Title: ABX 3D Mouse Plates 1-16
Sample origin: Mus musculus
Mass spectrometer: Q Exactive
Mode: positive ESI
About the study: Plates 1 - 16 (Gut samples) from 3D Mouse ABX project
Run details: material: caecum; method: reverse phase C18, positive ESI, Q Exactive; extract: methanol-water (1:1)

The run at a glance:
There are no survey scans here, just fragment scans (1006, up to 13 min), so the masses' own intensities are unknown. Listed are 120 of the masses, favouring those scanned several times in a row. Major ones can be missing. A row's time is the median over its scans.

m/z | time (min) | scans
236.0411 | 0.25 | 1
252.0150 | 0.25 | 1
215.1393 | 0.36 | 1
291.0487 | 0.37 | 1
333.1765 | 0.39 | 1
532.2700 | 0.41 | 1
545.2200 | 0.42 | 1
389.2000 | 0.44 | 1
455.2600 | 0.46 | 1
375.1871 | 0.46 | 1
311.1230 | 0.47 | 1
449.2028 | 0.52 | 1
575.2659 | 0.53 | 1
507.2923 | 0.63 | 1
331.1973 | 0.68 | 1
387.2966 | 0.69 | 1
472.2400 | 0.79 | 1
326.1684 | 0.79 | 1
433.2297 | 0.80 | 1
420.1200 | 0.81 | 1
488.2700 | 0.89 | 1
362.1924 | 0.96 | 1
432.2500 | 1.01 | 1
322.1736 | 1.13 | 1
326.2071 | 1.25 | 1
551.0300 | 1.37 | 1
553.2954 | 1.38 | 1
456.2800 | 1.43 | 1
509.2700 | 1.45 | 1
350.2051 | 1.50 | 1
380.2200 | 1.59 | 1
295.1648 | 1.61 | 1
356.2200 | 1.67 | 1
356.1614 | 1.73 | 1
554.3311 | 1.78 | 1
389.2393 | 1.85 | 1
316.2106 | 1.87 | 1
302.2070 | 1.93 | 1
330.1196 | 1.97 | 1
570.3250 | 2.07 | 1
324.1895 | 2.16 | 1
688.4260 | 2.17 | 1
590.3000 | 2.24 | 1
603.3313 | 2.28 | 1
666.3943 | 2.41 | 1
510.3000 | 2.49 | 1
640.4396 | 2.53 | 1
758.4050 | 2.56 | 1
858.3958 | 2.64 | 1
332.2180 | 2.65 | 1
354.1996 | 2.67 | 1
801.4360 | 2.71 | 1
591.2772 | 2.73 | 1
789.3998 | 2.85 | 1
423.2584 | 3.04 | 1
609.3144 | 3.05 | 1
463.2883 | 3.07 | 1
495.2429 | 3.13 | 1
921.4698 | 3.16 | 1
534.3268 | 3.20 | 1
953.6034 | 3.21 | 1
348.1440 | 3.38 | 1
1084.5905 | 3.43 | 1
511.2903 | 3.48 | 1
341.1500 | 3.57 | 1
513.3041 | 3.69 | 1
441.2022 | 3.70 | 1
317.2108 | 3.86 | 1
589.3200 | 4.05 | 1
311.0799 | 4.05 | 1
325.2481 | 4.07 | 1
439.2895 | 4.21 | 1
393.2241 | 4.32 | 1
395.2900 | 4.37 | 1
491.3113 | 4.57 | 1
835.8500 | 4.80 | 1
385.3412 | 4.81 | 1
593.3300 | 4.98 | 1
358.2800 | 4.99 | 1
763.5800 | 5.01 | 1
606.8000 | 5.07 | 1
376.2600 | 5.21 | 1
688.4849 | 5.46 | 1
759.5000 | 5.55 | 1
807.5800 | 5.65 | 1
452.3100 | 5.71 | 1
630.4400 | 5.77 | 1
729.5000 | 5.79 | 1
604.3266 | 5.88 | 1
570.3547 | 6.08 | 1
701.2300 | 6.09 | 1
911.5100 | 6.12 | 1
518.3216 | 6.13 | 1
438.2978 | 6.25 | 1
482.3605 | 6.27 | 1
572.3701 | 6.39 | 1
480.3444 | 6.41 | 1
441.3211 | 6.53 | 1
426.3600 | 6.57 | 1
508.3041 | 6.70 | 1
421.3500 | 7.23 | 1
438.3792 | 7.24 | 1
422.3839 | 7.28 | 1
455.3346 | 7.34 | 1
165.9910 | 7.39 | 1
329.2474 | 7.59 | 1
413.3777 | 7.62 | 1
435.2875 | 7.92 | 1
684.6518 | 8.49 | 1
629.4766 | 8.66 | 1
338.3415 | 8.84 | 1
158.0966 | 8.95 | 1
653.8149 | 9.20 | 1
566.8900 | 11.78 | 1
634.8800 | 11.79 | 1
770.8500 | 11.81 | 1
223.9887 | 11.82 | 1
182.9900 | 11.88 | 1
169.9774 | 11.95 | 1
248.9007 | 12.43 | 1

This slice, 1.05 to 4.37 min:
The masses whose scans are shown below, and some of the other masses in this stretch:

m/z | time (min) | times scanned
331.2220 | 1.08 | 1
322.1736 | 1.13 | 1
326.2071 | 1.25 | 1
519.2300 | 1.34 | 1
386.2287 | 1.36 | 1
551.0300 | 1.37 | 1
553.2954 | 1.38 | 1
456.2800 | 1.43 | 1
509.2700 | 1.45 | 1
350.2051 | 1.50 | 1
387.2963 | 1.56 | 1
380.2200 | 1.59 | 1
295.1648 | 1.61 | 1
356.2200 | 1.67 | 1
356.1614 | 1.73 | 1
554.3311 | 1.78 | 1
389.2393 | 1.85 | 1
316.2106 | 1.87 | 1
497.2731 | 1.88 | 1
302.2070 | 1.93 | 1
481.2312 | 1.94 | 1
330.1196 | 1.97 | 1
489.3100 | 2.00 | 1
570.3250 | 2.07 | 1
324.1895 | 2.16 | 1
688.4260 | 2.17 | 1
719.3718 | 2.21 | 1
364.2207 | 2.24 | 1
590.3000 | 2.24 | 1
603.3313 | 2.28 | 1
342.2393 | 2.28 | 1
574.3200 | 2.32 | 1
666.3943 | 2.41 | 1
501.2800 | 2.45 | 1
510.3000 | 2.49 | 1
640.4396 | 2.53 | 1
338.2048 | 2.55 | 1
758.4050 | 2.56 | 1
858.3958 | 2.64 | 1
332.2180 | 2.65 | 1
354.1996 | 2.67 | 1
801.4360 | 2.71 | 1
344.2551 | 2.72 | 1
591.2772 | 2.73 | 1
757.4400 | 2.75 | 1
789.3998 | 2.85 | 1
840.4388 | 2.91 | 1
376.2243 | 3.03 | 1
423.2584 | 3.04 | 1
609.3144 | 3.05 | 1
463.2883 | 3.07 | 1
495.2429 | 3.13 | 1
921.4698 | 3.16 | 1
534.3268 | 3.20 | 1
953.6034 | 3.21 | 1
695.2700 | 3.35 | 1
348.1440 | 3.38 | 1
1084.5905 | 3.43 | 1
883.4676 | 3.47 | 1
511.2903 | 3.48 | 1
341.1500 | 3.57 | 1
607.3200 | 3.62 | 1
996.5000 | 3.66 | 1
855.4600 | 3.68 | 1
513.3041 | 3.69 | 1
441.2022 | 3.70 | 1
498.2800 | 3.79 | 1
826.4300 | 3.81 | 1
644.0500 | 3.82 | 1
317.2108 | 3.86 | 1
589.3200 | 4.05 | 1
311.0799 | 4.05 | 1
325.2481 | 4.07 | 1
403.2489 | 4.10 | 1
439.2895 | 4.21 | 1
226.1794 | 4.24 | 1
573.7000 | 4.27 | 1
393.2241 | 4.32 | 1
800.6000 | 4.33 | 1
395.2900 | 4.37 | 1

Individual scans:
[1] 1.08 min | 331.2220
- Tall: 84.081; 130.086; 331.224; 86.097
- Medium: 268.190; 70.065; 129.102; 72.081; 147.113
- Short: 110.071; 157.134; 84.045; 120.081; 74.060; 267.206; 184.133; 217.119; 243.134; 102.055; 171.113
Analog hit: Lys-C8:0 | CCCCCCCC(=O)NC(CCCCN)C(=O)O | [M+H]+ | delta +58.0055 | +C2H2O2. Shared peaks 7, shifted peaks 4. Likely C16H30N2O5, observed as [M+H]+. Treat the relationship as a lead only.

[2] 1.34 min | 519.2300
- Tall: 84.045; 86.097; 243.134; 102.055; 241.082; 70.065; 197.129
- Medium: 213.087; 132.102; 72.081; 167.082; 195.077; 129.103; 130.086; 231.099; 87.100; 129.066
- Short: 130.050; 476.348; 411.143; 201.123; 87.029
Likely formula C21H34N4O11 ([M+H]+, ion C21H35N4O11+).
Chance of each structure for C21H34N4O11 [M+H]+:
- CC(C)CC(NC(=O)C(CCC(=O)O)NC(=O)C(CCC(=O)O)NC(=O)C(N)CCC(=O)O)C(=O)O (in silico): 0.09
- CCC(C)C(NC(=O)C(CCC(=O)O)NC(=O)C(CCC(=O)O)NC(=O)C(N)CCC(=O)O)C(=O)O (in silico): 0.06
- not listed: 0.85

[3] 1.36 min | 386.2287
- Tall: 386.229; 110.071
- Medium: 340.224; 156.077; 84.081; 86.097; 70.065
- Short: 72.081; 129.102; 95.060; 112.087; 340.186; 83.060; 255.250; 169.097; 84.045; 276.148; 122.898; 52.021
Tentative composition C18H32N3O6+. Likely class: Carboxylic acids and derivatives.

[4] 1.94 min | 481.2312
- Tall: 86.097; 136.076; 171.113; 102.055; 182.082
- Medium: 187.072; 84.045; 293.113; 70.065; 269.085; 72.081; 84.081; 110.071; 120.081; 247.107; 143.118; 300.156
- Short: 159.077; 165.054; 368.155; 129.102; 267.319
Likely formula C22H32N4O8 ([M+H]+, ion C22H33N4O8+). Likely class: Polypeptides.
Chance of each structure for C22H32N4O8 [M+H]+:
- CC(C)CC(N)C(=O)NCC(=O)NC(CCC(=O)O)C(=O)NC(Cc1ccc(O)cc1)C(=O)O (in silico): 0.12
- CCC(C)C(N)C(=O)NCC(=O)NC(CCC(=O)O)C(=O)NC(Cc1ccc(O)cc1)C(=O)O (in silico): 0.04
- not listed: 0.84

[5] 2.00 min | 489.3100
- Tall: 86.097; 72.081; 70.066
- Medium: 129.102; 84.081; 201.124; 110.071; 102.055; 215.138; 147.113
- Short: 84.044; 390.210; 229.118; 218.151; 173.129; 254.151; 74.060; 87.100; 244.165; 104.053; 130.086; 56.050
By mass alone: 110.071 C5H8N3+, 86.097 C5H12N+, 84.081 C5H10N+, 72.081 C4H10N+, 70.066 C4H8N+. Possible markers: 86.097 (leucine or isoleucine immonium), 84.081 (lysine or pipecolate immonium), 70.066 (proline immonium). Ranked ion formulas (unconfirmed): C23H45N4O5S+, score 0.12.

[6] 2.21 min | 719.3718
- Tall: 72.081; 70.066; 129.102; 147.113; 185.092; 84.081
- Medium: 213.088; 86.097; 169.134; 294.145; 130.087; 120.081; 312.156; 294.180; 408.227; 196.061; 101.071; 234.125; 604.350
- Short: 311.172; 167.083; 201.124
Likely formula C33H50N8O10 ([M+H]+, ion C33H51N8O10+). Likely class: Polypeptides.
Chance of each structure for C33H50N8O10 [M+H]+:
- CC(C)C(NC(=O)C1CCCN1C(=O)C(N)CC(=O)O)C(=O)NC(CC(N)=O)C(=O)NC(Cc1ccccc1)C(=O)NC(CCCCN)C(=O)O (in silico): 0.17
- not listed: 0.83

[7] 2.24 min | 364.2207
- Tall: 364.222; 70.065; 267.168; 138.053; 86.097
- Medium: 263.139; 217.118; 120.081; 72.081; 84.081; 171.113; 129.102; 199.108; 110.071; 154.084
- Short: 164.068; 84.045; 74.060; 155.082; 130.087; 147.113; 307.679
Likely formula C17H31N3O4 ([M+Na]+, ion C17H31N3NaO4+).
Chance of each structure for C17H31N3O4 [M+Na]+:
- Ile-Leu-Pro, CCC(C)C(N)C(=O)NC(CC(C)C)C(=O)N1CCCC1C(=O)O: 0.06
- Ile-Ile-Pro, CCC(C)C(N)C(=O)NC(C(=O)N1CCCC1C(=O)O)C(C)CC: 0.05
- not listed: 0.89

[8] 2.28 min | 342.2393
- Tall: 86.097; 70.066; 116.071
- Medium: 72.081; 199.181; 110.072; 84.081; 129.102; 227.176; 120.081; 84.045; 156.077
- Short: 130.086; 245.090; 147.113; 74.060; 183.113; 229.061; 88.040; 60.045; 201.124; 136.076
Comes out with scan 7, and the two masses fit one molecule, C17H31N3O4, as [M+Na]+ there and [M+H]+ here. Tentatively Leu-Ile-Pro, CCC(C)C(NC(=O)C(N)CC(C)C)C(=O)N1CCCC1C(=O)O or a related isomer (C17H31N3O4, [M+H]+).

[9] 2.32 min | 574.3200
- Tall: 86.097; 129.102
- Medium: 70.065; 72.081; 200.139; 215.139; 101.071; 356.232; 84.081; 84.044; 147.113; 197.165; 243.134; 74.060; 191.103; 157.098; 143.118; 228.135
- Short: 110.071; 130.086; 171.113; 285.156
Ion formula C24H44N7O9+; adduct and structure open. This ion alone may not settle the call.

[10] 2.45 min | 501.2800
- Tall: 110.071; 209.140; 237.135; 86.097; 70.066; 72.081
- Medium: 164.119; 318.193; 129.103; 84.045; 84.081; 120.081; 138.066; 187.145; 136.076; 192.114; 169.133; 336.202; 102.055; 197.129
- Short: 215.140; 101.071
Likely formula C23H38N6O5 ([M+Na]+, ion C23H38N6NaO5+). Likely class: Polypeptides. This ion alone may not settle the call.

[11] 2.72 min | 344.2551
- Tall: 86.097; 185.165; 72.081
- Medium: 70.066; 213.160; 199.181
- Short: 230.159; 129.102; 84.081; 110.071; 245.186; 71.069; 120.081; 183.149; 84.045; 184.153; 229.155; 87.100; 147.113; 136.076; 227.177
Likely formula C17H33N3O4 ([M+H]+, ion C17H34N3O4+).

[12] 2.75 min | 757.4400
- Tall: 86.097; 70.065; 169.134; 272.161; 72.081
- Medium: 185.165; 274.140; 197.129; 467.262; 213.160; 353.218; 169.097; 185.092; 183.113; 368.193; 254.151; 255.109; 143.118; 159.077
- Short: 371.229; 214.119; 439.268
By mass alone: 169.134 C9H17N2O+, 169.097 C8H13N2O2+, 86.097 C5H12N+, 72.081 C4H10N+, 70.065 C4H8N+. Possible markers: 86.097 (leucine or isoleucine immonium), 70.065 (proline immonium).

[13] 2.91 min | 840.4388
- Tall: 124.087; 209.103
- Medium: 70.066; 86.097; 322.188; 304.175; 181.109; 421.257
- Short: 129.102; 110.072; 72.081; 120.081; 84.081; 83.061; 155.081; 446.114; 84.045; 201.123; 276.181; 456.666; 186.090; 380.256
A weak lead: LPC 9:1;O, C17H34NO8P, [2M+NH4]+. This ion alone may not settle the call.

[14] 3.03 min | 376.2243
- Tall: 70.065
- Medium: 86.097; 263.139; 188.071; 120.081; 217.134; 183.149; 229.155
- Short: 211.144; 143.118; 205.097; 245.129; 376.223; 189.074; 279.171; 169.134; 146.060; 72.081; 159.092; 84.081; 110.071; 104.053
Likely formula C20H29N3O4 ([M+H]+, ion C20H30N3O4+).

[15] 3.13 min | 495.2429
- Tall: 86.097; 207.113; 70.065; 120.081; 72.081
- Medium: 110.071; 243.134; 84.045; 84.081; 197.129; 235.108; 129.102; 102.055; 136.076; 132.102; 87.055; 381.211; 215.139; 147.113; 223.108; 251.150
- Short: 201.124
Likely formula C23H34N4O8 ([M+H]+, ion C23H35N4O8+). Likely class: Polypeptides.
Chance of each structure for C23H34N4O8 [M+H]+:
- CC(C)CC(NC(=O)C(CCC(=O)O)NC(=O)C(Cc1ccccc1)NC(=O)C(N)CO)C(=O)O (in silico): 0.12
- CCC(C)C(NC(=O)C(CCC(=O)O)NC(=O)C(Cc1ccccc1)NC(=O)C(N)CO)C(=O)O (in silico): 0.05
- not listed: 0.83

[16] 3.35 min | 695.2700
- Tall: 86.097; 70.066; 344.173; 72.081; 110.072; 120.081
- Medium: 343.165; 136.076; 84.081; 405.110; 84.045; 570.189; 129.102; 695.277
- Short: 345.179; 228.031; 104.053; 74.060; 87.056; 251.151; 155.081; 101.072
By mass alone: 120.081 C8H10N+, 110.072 C5H8N3+, 86.097 C5H12N+, 72.081 C4H10N+, 70.066 C4H8N+. Possible markers: 120.081 (phenylalanine immonium), 110.072 (histidine immonium), 86.097 (leucine or isoleucine immonium).

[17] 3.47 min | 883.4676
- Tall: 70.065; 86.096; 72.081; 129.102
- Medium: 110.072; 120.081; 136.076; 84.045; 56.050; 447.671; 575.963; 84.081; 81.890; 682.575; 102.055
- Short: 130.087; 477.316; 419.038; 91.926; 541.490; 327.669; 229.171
By mass alone: 136.076 C8H10NO+, 120.081 C8H10N+, 86.096 C5H12N+, 72.081 C4H10N+, 70.065 C4H8N+. Possible markers: 136.076 (tyrosine immonium), 120.081 (phenylalanine immonium), 86.096 (leucine or isoleucine immonium).

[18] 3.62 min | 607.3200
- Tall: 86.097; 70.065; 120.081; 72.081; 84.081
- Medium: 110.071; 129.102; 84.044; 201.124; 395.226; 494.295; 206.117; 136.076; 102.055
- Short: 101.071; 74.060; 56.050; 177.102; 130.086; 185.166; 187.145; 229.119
By mass alone: 120.081 C8H10N+, 86.097 C5H12N+, 84.081 C5H10N+, 72.081 C4H10N+, 70.065 C4H8N+. Possible markers: 120.081 (phenylalanine immonium), 86.097 (leucine or isoleucine immonium), 84.081 (lysine or pipecolate immonium).

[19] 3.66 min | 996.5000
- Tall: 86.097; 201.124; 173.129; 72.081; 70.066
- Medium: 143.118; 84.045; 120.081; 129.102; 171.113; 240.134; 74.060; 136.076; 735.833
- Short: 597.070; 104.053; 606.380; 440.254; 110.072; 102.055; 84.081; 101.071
By mass alone: 173.129 C8H17N2O2+, 143.118 C7H15N2O+, 86.097 C5H12N+, 72.081 C4H10N+, 70.066 C4H8N+. Possible markers: 86.097 (leucine or isoleucine immonium), 70.066 (proline immonium).

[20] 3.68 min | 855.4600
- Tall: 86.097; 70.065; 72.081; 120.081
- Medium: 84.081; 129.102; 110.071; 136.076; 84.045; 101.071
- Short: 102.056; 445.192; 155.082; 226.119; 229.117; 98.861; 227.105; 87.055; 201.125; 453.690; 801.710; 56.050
Likely formula C40H64N8O11 ([M+Na]+, ion C40H64N8NaO11+). This ion alone may not settle the call.

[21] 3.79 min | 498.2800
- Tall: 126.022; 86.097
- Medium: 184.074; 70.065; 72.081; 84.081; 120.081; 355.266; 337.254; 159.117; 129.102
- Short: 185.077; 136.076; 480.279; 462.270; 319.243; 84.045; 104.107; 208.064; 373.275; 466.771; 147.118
By mass alone: 120.081 C8H10N+, 86.097 C5H12N+, 84.081 C5H10N+, 72.081 C4H10N+, 70.065 C4H8N+. Possible markers: 70.065 (proline immonium). Ranked ion formulas (unconfirmed): C26H45NO4PS+, score 0.09.

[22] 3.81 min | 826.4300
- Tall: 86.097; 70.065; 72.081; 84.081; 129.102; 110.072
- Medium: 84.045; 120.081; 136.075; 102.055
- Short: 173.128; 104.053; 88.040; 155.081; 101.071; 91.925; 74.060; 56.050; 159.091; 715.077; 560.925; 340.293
By mass alone: 110.072 C5H8N3+, 86.097 C5H12N+, 84.081 C5H10N+, 72.081 C4H10N+, 70.065 C4H8N+. Possible markers: 110.072 (histidine immonium), 86.097 (leucine or isoleucine immonium), 84.081 (lysine or pipecolate immonium).

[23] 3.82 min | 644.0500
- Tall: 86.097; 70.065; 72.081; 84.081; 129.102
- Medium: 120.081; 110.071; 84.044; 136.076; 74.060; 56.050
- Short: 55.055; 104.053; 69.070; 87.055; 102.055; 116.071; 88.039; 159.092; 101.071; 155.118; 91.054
By mass alone: 120.081 C8H10N+, 86.097 C5H12N+, 84.081 C5H10N+, 72.081 C4H10N+, 70.065 C4H8N+. Possible markers: 120.081 (phenylalanine immonium), 86.097 (leucine or isoleucine immonium), 84.081 (lysine or pipecolate immonium).

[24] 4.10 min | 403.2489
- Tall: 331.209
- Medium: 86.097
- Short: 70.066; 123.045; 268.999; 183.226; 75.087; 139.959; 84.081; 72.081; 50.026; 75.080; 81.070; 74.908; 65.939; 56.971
By mass alone: 123.045 C7H7O2+, 86.097 C5H12N+, 70.066 C4H8N+. Possible markers: 86.097 (leucine or isoleucine immonium).

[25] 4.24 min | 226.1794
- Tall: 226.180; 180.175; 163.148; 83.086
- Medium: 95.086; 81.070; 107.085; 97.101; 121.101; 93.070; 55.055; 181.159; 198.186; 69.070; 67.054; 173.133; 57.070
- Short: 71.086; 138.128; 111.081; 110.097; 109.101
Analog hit: FA 13:1;O2 | [M+H-H2O]+ | delta -0.9840 | +HN -O. 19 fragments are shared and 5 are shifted. Ion formula C13H24NO2+. Reads as O replaced by NH (such as acid to amide). The formula is firmer than the structure.

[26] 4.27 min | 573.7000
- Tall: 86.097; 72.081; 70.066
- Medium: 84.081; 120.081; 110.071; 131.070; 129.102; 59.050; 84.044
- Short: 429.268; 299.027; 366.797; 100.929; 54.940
By mass alone: 120.081 C8H10N+, 86.097 C5H12N+, 84.081 C5H10N+, 72.081 C4H10N+, 70.066 C4H8N+. Possible markers: 86.097 (leucine or isoleucine immonium), 84.081 (lysine or pipecolate immonium), 70.066 (proline immonium).

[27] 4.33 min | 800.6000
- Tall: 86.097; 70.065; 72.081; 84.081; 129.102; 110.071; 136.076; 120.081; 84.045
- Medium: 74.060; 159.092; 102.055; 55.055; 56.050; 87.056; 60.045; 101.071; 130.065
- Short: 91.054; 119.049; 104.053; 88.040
By mass alone: 110.071 C5H8N3+, 86.097 C5H12N+, 84.081 C5H10N+, 72.081 C4H10N+, 70.065 C4H8N+. Possible markers: 110.071 (histidine immonium), 86.097 (leucine or isoleucine immonium), 84.081 (lysine or pipecolate immonium).

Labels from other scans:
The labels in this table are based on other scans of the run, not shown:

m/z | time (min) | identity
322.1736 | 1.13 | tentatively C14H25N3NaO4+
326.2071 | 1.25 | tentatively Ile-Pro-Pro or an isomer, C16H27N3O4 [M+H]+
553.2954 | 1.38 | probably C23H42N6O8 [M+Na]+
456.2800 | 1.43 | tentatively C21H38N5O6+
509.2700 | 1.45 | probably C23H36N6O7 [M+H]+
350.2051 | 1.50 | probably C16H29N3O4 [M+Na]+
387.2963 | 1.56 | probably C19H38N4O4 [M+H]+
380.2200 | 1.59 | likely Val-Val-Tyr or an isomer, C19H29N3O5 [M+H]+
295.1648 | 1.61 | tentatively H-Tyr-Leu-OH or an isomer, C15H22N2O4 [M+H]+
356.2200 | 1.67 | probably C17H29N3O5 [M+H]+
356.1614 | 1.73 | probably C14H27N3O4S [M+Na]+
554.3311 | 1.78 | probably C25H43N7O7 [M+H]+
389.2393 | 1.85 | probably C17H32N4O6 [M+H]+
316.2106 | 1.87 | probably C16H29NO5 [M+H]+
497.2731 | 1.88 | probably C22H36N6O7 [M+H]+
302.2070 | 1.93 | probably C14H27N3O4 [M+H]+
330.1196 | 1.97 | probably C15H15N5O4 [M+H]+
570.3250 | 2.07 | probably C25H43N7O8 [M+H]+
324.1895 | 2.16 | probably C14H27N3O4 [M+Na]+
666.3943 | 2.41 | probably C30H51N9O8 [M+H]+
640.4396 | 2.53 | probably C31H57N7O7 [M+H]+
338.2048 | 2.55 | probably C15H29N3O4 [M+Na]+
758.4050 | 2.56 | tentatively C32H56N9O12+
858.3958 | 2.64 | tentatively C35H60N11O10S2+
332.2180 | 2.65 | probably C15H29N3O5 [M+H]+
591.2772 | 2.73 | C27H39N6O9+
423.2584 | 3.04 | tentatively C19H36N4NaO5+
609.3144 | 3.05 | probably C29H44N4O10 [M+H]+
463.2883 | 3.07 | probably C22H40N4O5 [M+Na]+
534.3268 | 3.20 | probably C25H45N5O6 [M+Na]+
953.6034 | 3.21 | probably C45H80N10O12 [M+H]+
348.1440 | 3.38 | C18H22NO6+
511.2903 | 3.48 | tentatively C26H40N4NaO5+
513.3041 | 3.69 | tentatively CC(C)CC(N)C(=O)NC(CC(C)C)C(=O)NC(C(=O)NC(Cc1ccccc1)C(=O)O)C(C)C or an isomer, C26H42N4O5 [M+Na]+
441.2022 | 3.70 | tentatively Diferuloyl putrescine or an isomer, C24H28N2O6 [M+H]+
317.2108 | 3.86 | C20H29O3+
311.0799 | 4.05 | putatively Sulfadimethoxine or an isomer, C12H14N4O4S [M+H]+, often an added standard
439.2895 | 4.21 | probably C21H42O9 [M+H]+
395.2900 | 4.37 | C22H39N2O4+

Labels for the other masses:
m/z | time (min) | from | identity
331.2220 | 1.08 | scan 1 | probably C16H30N2O5 [M+H]+
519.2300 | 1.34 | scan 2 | probably C21H34N4O11 [M+H]+
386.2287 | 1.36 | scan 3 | tentatively C18H32N3O6+
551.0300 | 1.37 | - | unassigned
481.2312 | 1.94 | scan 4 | probably C22H32N4O8 [M+H]+
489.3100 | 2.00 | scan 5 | unassigned
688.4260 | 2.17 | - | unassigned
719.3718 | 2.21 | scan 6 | probably C33H50N8O10 [M+H]+
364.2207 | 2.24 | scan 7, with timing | probably [M+Na]+ of the molecule that gives 342.2393 (tentatively Leu-Ile-Pro or an isomer)
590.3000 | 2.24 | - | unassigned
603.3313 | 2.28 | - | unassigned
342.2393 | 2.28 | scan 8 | tentatively Leu-Ile-Pro or an isomer, C17H31N3O4 [M+H]+
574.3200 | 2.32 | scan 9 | probably C24H44N7O9+
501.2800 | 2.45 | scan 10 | probably C23H38N6O5 [M+Na]+
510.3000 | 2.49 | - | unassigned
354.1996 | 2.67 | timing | probably [M+Na]+ of the molecule that gives 332.2180 (C15H29N3O5)
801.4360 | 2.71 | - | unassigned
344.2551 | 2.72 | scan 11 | probably C17H33N3O4 [M+H]+
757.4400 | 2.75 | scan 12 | unassigned
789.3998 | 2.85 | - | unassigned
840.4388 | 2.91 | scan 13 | tentatively LPC 9:1;O, C17H34NO8P [2M+NH4]+
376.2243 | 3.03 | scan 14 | probably C20H29N3O4 [M+H]+
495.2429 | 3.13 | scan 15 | probably C23H34N4O8 [M+H]+
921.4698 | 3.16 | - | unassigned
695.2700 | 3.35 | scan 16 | unassigned
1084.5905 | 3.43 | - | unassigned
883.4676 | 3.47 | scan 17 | unassigned
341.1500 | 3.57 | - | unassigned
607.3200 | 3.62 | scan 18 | unassigned
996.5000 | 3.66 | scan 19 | unassigned
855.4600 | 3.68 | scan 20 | probably C40H64N8O11 [M+Na]+
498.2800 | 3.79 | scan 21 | unassigned
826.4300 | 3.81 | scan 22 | unassigned
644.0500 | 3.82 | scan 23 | unassigned
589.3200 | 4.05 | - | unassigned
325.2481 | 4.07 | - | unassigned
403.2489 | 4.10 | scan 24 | unassigned
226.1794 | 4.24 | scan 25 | C13H24NO2+
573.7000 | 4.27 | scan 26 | unassigned
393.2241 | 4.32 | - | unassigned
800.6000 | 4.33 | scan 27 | unassigned

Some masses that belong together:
- At 2.28 min, 2 masses probably come from one molecule, tentatively Leu-Ile-Pro or an isomer (C17H31N3O4): 342.2393 [M+H]+ and 364.2207 [M+Na]+.
- At 2.65 min, 2 masses probably come from one molecule, C15H29N3O5: 332.2180 [M+H]+ and 354.1996 [M+Na]+.